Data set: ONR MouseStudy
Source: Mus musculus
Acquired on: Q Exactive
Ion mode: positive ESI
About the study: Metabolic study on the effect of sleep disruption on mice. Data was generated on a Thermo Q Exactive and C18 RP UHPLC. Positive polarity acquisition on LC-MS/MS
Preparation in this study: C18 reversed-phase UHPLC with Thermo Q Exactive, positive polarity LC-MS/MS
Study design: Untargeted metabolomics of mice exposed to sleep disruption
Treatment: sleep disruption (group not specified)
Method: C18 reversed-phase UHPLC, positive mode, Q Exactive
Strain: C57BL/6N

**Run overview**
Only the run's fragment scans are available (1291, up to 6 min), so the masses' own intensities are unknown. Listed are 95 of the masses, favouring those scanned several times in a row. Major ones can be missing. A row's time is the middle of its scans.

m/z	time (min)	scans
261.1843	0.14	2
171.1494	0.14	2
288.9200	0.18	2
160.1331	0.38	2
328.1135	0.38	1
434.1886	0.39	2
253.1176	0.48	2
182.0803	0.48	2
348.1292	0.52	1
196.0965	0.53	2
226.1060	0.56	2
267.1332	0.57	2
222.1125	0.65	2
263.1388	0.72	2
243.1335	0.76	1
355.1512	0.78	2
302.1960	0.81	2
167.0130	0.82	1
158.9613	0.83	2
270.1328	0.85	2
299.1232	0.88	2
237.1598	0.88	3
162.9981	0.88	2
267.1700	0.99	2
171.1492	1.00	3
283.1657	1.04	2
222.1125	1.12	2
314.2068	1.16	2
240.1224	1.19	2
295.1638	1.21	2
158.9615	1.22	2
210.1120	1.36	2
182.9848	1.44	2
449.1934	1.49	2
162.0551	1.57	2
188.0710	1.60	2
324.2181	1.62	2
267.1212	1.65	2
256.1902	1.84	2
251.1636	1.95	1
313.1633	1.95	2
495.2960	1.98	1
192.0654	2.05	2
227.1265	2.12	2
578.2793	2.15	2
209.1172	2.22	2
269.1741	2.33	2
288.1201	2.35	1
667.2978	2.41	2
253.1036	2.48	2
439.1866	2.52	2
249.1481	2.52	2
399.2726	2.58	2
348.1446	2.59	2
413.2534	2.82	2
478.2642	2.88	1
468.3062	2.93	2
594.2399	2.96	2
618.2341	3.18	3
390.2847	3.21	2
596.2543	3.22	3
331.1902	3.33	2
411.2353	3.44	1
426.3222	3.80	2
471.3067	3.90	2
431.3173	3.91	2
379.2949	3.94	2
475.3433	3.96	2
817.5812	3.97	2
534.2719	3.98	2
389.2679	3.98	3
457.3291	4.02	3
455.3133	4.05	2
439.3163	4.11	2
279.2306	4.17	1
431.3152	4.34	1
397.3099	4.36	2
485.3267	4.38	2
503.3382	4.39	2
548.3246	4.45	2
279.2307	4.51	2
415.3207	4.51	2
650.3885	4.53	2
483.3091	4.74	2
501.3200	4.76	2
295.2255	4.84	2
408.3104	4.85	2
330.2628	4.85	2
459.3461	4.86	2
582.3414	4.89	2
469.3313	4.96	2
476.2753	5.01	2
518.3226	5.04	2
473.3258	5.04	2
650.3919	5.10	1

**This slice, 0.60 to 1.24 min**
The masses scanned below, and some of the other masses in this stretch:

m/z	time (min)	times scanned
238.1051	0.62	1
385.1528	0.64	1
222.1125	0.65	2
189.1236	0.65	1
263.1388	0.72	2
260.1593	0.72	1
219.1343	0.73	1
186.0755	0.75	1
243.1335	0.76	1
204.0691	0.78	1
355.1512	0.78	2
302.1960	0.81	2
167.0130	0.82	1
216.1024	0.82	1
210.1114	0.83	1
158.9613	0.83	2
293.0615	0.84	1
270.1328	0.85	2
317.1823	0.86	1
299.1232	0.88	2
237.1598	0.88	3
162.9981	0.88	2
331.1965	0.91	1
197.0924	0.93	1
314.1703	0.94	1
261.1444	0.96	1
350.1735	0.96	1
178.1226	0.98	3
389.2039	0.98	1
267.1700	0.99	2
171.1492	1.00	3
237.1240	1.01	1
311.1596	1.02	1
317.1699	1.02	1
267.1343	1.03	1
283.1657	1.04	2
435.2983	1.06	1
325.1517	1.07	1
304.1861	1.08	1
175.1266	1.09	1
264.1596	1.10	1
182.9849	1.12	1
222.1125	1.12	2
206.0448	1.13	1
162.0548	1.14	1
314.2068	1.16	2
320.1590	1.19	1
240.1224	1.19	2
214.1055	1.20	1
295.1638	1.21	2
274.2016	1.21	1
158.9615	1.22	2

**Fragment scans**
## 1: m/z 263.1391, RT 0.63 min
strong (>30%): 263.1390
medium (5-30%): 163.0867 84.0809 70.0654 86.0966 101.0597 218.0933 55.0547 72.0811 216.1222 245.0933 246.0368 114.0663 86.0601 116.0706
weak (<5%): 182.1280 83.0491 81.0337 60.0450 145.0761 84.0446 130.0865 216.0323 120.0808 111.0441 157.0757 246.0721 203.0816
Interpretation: C14H19N2O3+; most likely C14H18N2O3 as [M+H]+. No structure assigned. This scan alone may not settle the call.
Fragment ions: 55.0547 = C4H7+ | 60.0450 = C2H6NO+ | 70.0654 = C4H8N+ | 72.0811 = C4H10N+ | 81.0337 = C5H5O+ | 83.0491 = C5H7O+ | 84.0446 = C4H6NO+ | 84.0809 = C5H10N+ | 86.0601 = C4H8NO+ | 86.0966 = C5H12N+ | 101.0597 = C5H9O2+ | 111.0441 = C6H7O2+ | 116.0706 = C5H10NO2+ | 120.0808 = C8H10N+ | 130.0865 = C6H12NO2+ | 145.0761 = C9H9N2+ | 157.0757 = C10H9N2+ | 163.0867 = C9H11N2O+ | 203.0816 = C11H11N2O2+ (C3H8O lost) | 218.0933 = C13H14O3+• | 263.1390 = C14H19N2O3+ (precursor)

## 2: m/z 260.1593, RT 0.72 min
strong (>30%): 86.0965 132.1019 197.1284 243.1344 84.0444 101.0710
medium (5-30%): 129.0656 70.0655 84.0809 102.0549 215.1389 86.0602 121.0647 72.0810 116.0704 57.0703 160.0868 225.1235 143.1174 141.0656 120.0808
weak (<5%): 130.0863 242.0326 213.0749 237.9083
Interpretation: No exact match. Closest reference: gamma-Glutamylleucine, CC(C)CC(N=C(O)CCC(N)C(=O)O)C(=O)O ([M+H]+ 261.1445), shifted by -0.9840 (+HN -O). Likely C11H21N3O4, observed as [M+H]+. The scaffold is a hypothesis.
Fragment ions: 84.0444 = C4H6NO+ | 86.0602 = C4H8NO+ | 86.0965 = C5H12N+ | 101.0710 = C4H9N2O+ | 102.0549 = C4H8NO2+ | 129.0656 = C5H9N2O2+ | 132.1019 = C6H14NO2+ | 141.0656 = C6H9N2O2+ | 197.1284 = C10H17N2O2+ (CH5NO2 lost) | 243.1344 = C11H19N2O4+ (NH3 lost)

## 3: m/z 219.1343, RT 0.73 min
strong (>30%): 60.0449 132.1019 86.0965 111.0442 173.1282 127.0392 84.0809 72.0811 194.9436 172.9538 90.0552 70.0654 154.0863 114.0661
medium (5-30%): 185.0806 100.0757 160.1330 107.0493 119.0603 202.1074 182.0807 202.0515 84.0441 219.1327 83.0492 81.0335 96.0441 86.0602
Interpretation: C9H19N2O4+; most likely C9H18N2O4 as [M+H]+. No structure assigned. Likely class: Carboxylic acids and derivatives.
Structure candidates for C9H18N2O4 [M+H]+, most likely first: Serylleucine, CC(C)CC(NC(=O)C(N)CO)C(=O)O 0.39 | Ser-Ile, CCC(C)C(NC(=O)C(N)CO)C(=O)O 0.08 | other 0.53
Fragment ions: 60.0449 = C2H6NO+ | 70.0654 = C4H8N+ | 72.0811 = C4H10N+ | 81.0335 = C5H5O+ | 83.0492 = C5H7O+ | 84.0441 = C4H6NO+ | 84.0809 = C5H10N+ | 86.0602 = C4H8NO+ | 86.0965 = C5H12N+ | 90.0552 = C3H8NO2+ | 96.0441 = C5H6NO+ | 100.0757 = C5H10NO+ | 107.0493 = C7H7O+ | 111.0442 = C6H7O2+ | 119.0603 = C7H7N2+ | 127.0392 = C6H7O3+ | 132.1019 = C6H14NO2+ (C3H5NO2 lost) | 154.0863 = C8H12NO2+ | 160.1330 = C8H18NO2+ (CHNO2 lost) | 173.1282 = C8H17N2O2+ (CH2O2 lost) | 202.1074 = C9H16NO4+ (NH3 lost) | 219.1327 = C9H19N2O4+ (precursor)

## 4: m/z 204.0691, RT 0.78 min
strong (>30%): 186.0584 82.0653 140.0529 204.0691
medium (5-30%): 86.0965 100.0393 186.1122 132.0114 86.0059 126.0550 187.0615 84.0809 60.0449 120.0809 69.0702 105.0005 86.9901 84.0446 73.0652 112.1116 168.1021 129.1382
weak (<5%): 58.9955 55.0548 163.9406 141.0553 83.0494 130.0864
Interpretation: The ion is C8H14NO3S+. Likely class: Carboxylic acids and derivatives.
Fragment ions: 55.0548 = C4H7+ | 58.9955 = C2H3S+ | 60.0449 = C2H6NO+ | 69.0702 = C5H9+ | 73.0652 = C4H9O+ | 82.0653 = C5H8N+ | 84.0446 = C4H6NO+ | 84.0809 = C5H10N+ | 86.0059 = C3H4NS+ | 86.0965 = C5H12N+ | 86.9901 = C3H3OS+ | 100.0393 = C4H6NO2+ | 105.0005 = C3H5O2S+ (C5H9NO lost) | 112.1116 = C7H14N+ (CO3S lost) | 120.0809 = C8H10N+ | 126.0550 = C6H8NO2+ (C2H6OS lost) | 132.0114 = C4H6NO2S+ (C4H8O lost) | 140.0529 = C7H10NS+ (CH2O2 + H2O lost) | 186.0584 = C8H12NO2S+ (H2O lost) | 204.0691 = C8H14NO3S+ (precursor)

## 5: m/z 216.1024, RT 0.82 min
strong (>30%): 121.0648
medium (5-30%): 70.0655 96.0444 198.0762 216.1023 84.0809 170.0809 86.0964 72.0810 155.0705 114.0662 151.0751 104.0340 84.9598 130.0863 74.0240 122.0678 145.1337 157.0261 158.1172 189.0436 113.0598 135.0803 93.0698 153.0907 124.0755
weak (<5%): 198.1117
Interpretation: The ion is C13H14NO2+.
Fragment ions: 70.0655 = C4H8N+ | 74.0240 = C2H4NO2+ | 84.0809 = C5H10N+ | 93.0698 = C7H9+ | 96.0444 = C5H6NO+ | 113.0598 = C6H9O2+ | 121.0648 = C8H9O+ (C5H5NO lost) | 124.0755 = C7H10NO+ (C6H4O lost) | 135.0803 = C9H11O+ (C4H3NO lost) | 151.0751 = C9H11O2+ (C4H3N lost) | 216.1023 = C13H14NO2+ (precursor)

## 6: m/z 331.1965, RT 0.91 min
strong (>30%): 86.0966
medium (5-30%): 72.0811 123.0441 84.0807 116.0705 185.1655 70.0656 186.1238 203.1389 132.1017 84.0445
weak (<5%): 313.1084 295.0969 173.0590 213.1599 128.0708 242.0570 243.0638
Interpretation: C14H27N4O5+; most likely C14H26N4O5 as [M+H]+. No structure assigned.
Fragment ions: 70.0656 = C4H8N+ | 72.0811 = C4H10N+ | 84.0445 = C4H6NO+ | 84.0807 = C5H10N+ | 86.0966 = C5H12N+ | 116.0705 = C5H10NO2+ | 123.0441 = C7H7O2+ | 132.1017 = C6H14NO2+ | 185.1655 = C10H21N2O+ | 186.1238 = C8H16N3O2+ | 203.1389 = C9H19N2O3+

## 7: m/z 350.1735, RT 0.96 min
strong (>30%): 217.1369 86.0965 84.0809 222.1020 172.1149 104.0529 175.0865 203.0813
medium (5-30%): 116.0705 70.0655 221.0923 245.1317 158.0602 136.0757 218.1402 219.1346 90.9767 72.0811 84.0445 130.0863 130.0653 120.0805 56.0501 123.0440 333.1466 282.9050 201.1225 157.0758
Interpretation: C14H28N3O5S+; most likely C14H27N3O5S as [M+H]+. No structure assigned. Likely class: Polypeptides.
Fragment ions: 56.0501 = C3H6N+ | 70.0655 = C4H8N+ | 72.0811 = C4H10N+ | 84.0445 = C4H6NO+ | 84.0809 = C5H10N+ | 86.0965 = C5H12N+ | 104.0529 = C4H10NS+ | 116.0705 = C5H10NO2+ | 120.0805 = C8H10N+ | 123.0440 = C7H7O2+ | 130.0653 = C9H8N+ | 130.0863 = C6H12NO2+ | 136.0757 = C8H10NO+ | 157.0758 = C10H9N2+ | 158.0602 = C10H8NO+ | 172.1149 = C9H18NS+ | 175.0865 = C10H11N2O+ | 201.1225 = C9H17N2O3+ | 203.0813 = C11H11N2O2+ | 217.1369 = C10H21N2OS+ | 219.1346 = C9H19N2O4+ | 221.0923 = C11H13N2O3+ | 245.1317 = C11H21N2O2S+ | 333.1466 = C14H25N2O5S+ (NH3 lost)

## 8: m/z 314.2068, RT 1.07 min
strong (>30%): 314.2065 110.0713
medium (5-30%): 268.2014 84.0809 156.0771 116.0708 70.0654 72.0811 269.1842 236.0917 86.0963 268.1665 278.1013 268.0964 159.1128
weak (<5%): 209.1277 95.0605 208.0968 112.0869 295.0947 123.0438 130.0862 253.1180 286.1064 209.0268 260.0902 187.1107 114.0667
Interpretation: The ion is C15H28N3O4+.
Fragment ions: 70.0654 = C4H8N+ | 72.0811 = C4H10N+ | 84.0809 = C5H10N+ | 86.0963 = C5H12N+ | 95.0605 = C5H7N2+ | 110.0713 = C5H8N3+ | 112.0869 = C5H10N3+ | 114.0667 = C4H8N3O+ | 116.0708 = C5H10NO2+ | 123.0438 = C7H7O2+ | 130.0862 = C6H12NO2+ | 156.0771 = C6H10N3O2+ | 159.1128 = C7H15N2O2+ | 187.1107 = C13H15O+ | 209.1277 = C11H17N2O2+ | 268.1665 = C13H22N3O3+ (C2H6O lost) | 268.2014 = C14H26N3O2+ (CH2O2 lost) | 269.1842 = C14H25N2O3+ (CH3NO lost) | 314.2065 = C15H28N3O4+ (precursor)

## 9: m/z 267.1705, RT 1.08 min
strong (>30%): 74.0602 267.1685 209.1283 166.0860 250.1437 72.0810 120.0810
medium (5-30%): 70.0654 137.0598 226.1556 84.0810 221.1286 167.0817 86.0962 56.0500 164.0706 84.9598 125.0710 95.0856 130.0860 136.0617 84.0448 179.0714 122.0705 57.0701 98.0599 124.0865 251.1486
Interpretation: The ion is C14H23N2O3+. Likely class: Phenols. This scan alone may not settle the call.
Fragment ions: 56.0500 = C3H6N+ | 57.0701 = C4H9+ | 70.0654 = C4H8N+ | 72.0810 = C4H10N+ | 74.0602 = C3H8NO+ | 84.0448 = C4H6NO+ | 84.0810 = C5H10N+ | 86.0962 = C5H12N+ | 95.0856 = C7H11+ | 98.0599 = C5H8NO+ | 120.0810 = C8H10N+ | 125.0710 = C6H9N2O+ | 130.0860 = C6H12NO2+ | 137.0598 = C8H9O2+ | 164.0706 = C9H10NO2+ | 166.0860 = C9H12NO2+ | 167.0817 = C8H11N2O2+ | 179.0714 = C10H11O3+ (C4H12N2 lost) | 209.1283 = C11H17N2O2+ (C3H6O lost) | 221.1286 = C12H17N2O2+ (C2H6O lost) | 250.1437 = C14H20NO3+ (NH3 lost) | 267.1685 = C14H23N2O3+ (precursor)

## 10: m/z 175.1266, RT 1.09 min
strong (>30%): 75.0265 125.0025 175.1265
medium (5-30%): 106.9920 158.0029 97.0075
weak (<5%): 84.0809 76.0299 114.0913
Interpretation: C8H19N2S+; most likely C8H18N2S as [M+H]+. No structure assigned.
Structure candidates for C8H18N2S [M+H]+, most likely first: N-(2-methylsulfanylethyl)piperidin-4-amine, CSCCNC1CCNCC1 0.39 | other 0.61
Fragment ions: 75.0265 = C3H7S+ | 84.0809 = C5H10N+ (C3H9NS lost) | 175.1265 = C8H19N2S+ (precursor)

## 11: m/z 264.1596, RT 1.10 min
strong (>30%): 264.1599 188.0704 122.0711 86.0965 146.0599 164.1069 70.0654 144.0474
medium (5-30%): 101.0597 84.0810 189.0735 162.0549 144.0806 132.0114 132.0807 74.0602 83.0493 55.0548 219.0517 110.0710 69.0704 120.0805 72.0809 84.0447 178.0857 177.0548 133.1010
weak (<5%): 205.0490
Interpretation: The ion is C15H22NO3+.
Fragment ions: 55.0548 = C4H7+ | 69.0704 = C5H9+ | 70.0654 = C4H8N+ | 72.0809 = C4H10N+ | 74.0602 = C3H8NO+ | 83.0493 = C5H7O+ | 84.0447 = C4H6NO+ | 84.0810 = C5H10N+ | 86.0965 = C5H12N+ | 101.0597 = C5H9O2+ | 120.0805 = C8H10N+ | 132.0807 = C9H10N+ | 144.0806 = C10H10N+ | 146.0599 = C9H8NO+ | 162.0549 = C9H8NO2+ | 164.1069 = C10H14NO+ | 177.0548 = C10H9O3+ (C5H13N lost) | 178.0857 = C10H12NO2+ (C5H10O lost) | 264.1599 = C15H22NO3+ (precursor)

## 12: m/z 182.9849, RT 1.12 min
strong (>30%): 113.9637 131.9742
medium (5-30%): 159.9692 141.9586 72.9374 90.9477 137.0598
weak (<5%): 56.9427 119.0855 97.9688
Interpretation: Reads as inorganic or metal-containing ion.

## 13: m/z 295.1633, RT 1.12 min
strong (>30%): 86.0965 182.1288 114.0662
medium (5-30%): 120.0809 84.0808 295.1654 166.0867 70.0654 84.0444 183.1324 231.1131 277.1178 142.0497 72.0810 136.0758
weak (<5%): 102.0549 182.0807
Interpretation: Likely H-Leu-Tyr-OH, CC(C)CC(N)C(=O)NC(Cc1ccc(O)cc1)C(=O)O or a close isomer (C15H22N2O4, [M+H]+). Likely class: Carboxylic acids and derivatives.
Fragment ions: 70.0654 = C4H8N+ | 72.0810 = C4H10N+ | 84.0444 = C4H6NO+ | 84.0808 = C5H10N+ | 86.0965 = C5H12N+ | 102.0549 = C4H8NO2+ | 120.0809 = C8H10N+ | 136.0758 = C8H10NO+ | 142.0497 = C6H8NO3+ | 166.0867 = C9H12NO2+ | 231.1131 = C13H15N2O2+ | 295.1654 = C15H23N2O4+ (precursor)

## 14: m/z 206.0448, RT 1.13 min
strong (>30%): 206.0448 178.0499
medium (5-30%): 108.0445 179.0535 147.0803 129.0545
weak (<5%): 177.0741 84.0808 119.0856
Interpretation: Likely xanthurenic acid, O=C(O)c1cc(O)c2cccc(O)c2n1 (C10H7NO4, [M+H]+).
Structure candidates for C10H7NO4 [M+H]+, most likely first: xanthurenic acid, O=C(O)c1cc(O)c2cccc(O)c2n1 0.86 | other 0.14
Fragment ions: 108.0445 = C6H6NO+ (C4H2O3 lost) | 178.0499 = C9H8NO3+ (CO lost) | 206.0448 = C10H8NO4+ (precursor)

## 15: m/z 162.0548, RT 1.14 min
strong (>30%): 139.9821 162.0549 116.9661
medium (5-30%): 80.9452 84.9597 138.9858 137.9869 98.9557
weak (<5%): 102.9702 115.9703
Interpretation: Likely magnesium adduct ion: MgC3H12N3OS+.

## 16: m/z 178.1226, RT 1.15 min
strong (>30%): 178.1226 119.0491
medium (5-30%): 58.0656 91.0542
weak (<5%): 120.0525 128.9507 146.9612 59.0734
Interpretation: Likely trimethyl(phenacyl)azanium, C[N+](C)(C)CC(=O)c1ccccc1 (C11H16NO, [M]+). This scan alone may not settle the call.
Structure candidates for C11H16NO [M]+, most likely first: trimethyl(phenacyl)azanium, C[N+](C)(C)CC(=O)c1ccccc1 0.72 | other 0.28
Fragment ions: 58.0656 = C3H8N+ dimethyliminium | 91.0542 = C7H7+ (C4H9NO lost) | 119.0491 = C8H7O+ (C3H9N lost) | 178.1226 = C11H16NO+ (precursor)

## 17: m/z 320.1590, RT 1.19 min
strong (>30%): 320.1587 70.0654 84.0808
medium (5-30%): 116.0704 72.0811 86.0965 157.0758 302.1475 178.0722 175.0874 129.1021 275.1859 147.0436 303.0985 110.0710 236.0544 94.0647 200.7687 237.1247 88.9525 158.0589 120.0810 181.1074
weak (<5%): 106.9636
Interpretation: Tentative composition C16H22N3O4+. This scan alone may not settle the call.
Fragment ions: 70.0654 = C4H8N+ | 72.0811 = C4H10N+ | 84.0808 = C5H10N+ | 86.0965 = C5H12N+ | 94.0647 = C6H8N+ | 110.0710 = C5H8N3+ | 116.0704 = C5H10NO2+ | 120.0810 = C8H10N+ | 129.1021 = C6H13N2O+ | 147.0436 = C9H7O2+ | 157.0758 = C10H9N2+ | 175.0874 = C10H11N2O+ | 237.1247 = C12H17N2O3+ (C4H5NO lost) | 320.1587 = C16H22N3O4+ (precursor)

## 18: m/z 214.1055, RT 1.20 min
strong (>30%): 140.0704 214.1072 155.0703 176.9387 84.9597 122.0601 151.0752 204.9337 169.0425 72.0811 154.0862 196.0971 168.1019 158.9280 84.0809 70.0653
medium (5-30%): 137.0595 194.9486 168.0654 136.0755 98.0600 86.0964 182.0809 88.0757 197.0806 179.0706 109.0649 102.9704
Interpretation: C10H16NO4+; most likely C10H15NO4 as [M+H]+. No structure assigned.
Fragment ions: 70.0653 = C4H8N+ | 72.0811 = C4H10N+ | 84.0809 = C5H10N+ | 86.0964 = C5H12N+ | 88.0757 = C4H10NO+ | 98.0600 = C5H8NO+ | 109.0649 = C7H9O+ | 122.0601 = C7H8NO+ (C3H8O3 lost) | 136.0755 = C8H10NO+ (C2H6O3 lost) | 137.0595 = C8H9O2+ (C2H7NO2 lost) | 140.0704 = C7H10NO2+ (C3H6O2 lost) | 151.0752 = C9H11O2+ (CH5NO2 lost) | 154.0862 = C8H12NO2+ (C2H4O2 lost) | 155.0703 = C8H11O3+ (C2H5NO lost) | 168.0654 = C8H10NO3+ (C2H6O lost) | 168.1019 = C9H14NO2+ (CH2O2 lost) | 179.0706 = C10H11O3+ (H2O + NH3 lost) | 182.0809 = C9H12NO3+ (CH4O lost) | 196.0971 = C10H14NO3+ (H2O lost) | 197.0806 = C10H13O4+ (NH3 lost) | 214.1072 = C10H16NO4+ (precursor)

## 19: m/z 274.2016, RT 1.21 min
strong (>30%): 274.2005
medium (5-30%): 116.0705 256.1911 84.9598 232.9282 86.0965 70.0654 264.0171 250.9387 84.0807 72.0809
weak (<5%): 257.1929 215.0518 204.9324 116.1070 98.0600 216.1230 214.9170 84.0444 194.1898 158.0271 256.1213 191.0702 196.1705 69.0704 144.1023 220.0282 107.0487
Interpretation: C14H28NO4+; most likely C14H27NO4 as [M+H]+. No structure assigned.
Fragment ions: 69.0704 = C5H9+ | 70.0654 = C4H8N+ | 72.0809 = C4H10N+ | 84.0444 = C4H6NO+ | 84.0807 = C5H10N+ | 86.0965 = C5H12N+ | 98.0600 = C5H8NO+ | 107.0487 = C7H7O+ | 116.0705 = C5H10NO2+ | 116.1070 = C6H14NO+ | 144.1023 = C7H14NO2+ | 194.1898 = C13H24N+ (CH4O4 lost) | 196.1705 = C12H22NO+ (C2H6O3 lost) | 216.1230 = C10H18NO4+ (C4H10 lost) | 256.1911 = C14H26NO3+ (H2O lost) | 274.2005 = C14H28NO4+ (precursor)

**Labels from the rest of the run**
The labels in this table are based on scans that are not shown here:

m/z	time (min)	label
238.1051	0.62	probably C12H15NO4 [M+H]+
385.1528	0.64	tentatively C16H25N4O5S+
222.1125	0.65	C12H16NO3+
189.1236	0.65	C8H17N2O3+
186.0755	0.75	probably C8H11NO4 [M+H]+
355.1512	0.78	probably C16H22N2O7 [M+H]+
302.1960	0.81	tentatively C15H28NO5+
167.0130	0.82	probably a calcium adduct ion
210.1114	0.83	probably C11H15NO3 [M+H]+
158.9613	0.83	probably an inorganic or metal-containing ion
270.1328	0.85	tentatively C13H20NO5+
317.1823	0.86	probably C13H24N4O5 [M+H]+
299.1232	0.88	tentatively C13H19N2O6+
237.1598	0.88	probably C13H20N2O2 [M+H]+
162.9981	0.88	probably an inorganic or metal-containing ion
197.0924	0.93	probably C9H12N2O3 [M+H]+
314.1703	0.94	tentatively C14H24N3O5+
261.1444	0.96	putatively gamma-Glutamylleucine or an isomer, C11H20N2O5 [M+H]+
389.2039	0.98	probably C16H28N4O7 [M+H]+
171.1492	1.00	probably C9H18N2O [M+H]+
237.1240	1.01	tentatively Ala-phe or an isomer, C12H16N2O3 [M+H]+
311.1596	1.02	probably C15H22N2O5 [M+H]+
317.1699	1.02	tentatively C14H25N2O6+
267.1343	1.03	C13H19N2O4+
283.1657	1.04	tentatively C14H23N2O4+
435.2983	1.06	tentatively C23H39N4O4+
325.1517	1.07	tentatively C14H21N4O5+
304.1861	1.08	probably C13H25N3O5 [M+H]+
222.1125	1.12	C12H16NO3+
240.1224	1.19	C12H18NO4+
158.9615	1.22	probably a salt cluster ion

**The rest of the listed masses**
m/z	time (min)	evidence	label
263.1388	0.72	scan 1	probably C14H18N2O3 [M+H]+
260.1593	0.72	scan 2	probably C11H21N3O4 [M+H]+
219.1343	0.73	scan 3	probably C9H18N2O4 [M+H]+
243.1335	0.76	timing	probably [M+H-NH3]+ of the molecule that gives 260.1593 (C11H21N3O4)
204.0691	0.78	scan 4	C8H14NO3S+
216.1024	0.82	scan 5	C13H14NO2+
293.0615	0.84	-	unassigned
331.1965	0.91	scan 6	probably C14H26N4O5 [M+H]+
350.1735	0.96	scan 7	probably C14H27N3O5S [M+H]+
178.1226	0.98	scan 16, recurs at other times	likely trimethyl(phenacyl)azanium, C11H16NO [M]+ (perhaps background, or a peak's tail)
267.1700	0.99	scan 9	probably C14H23N2O3+
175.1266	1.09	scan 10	probably C8H18N2S [M+H]+
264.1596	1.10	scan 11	C15H22NO3+
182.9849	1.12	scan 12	probably an inorganic or metal-containing ion
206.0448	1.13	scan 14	likely xanthurenic acid, C10H7NO4 [M+H]+
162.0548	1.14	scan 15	probably a magnesium adduct ion
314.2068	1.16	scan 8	C15H28N3O4+
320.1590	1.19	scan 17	tentatively C16H22N3O4+
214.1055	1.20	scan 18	probably C10H15NO4 [M+H]+
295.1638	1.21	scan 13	likely H-Leu-Tyr-OH or an isomer, C15H22N2O4 [M+H]+
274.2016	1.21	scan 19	probably C14H27NO4 [M+H]+

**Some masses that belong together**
- At 0.72 min, 2 masses probably come from one molecule, C11H21N3O4: 260.1593 [M+H]+ and 243.1335 [M+H-NH3]+.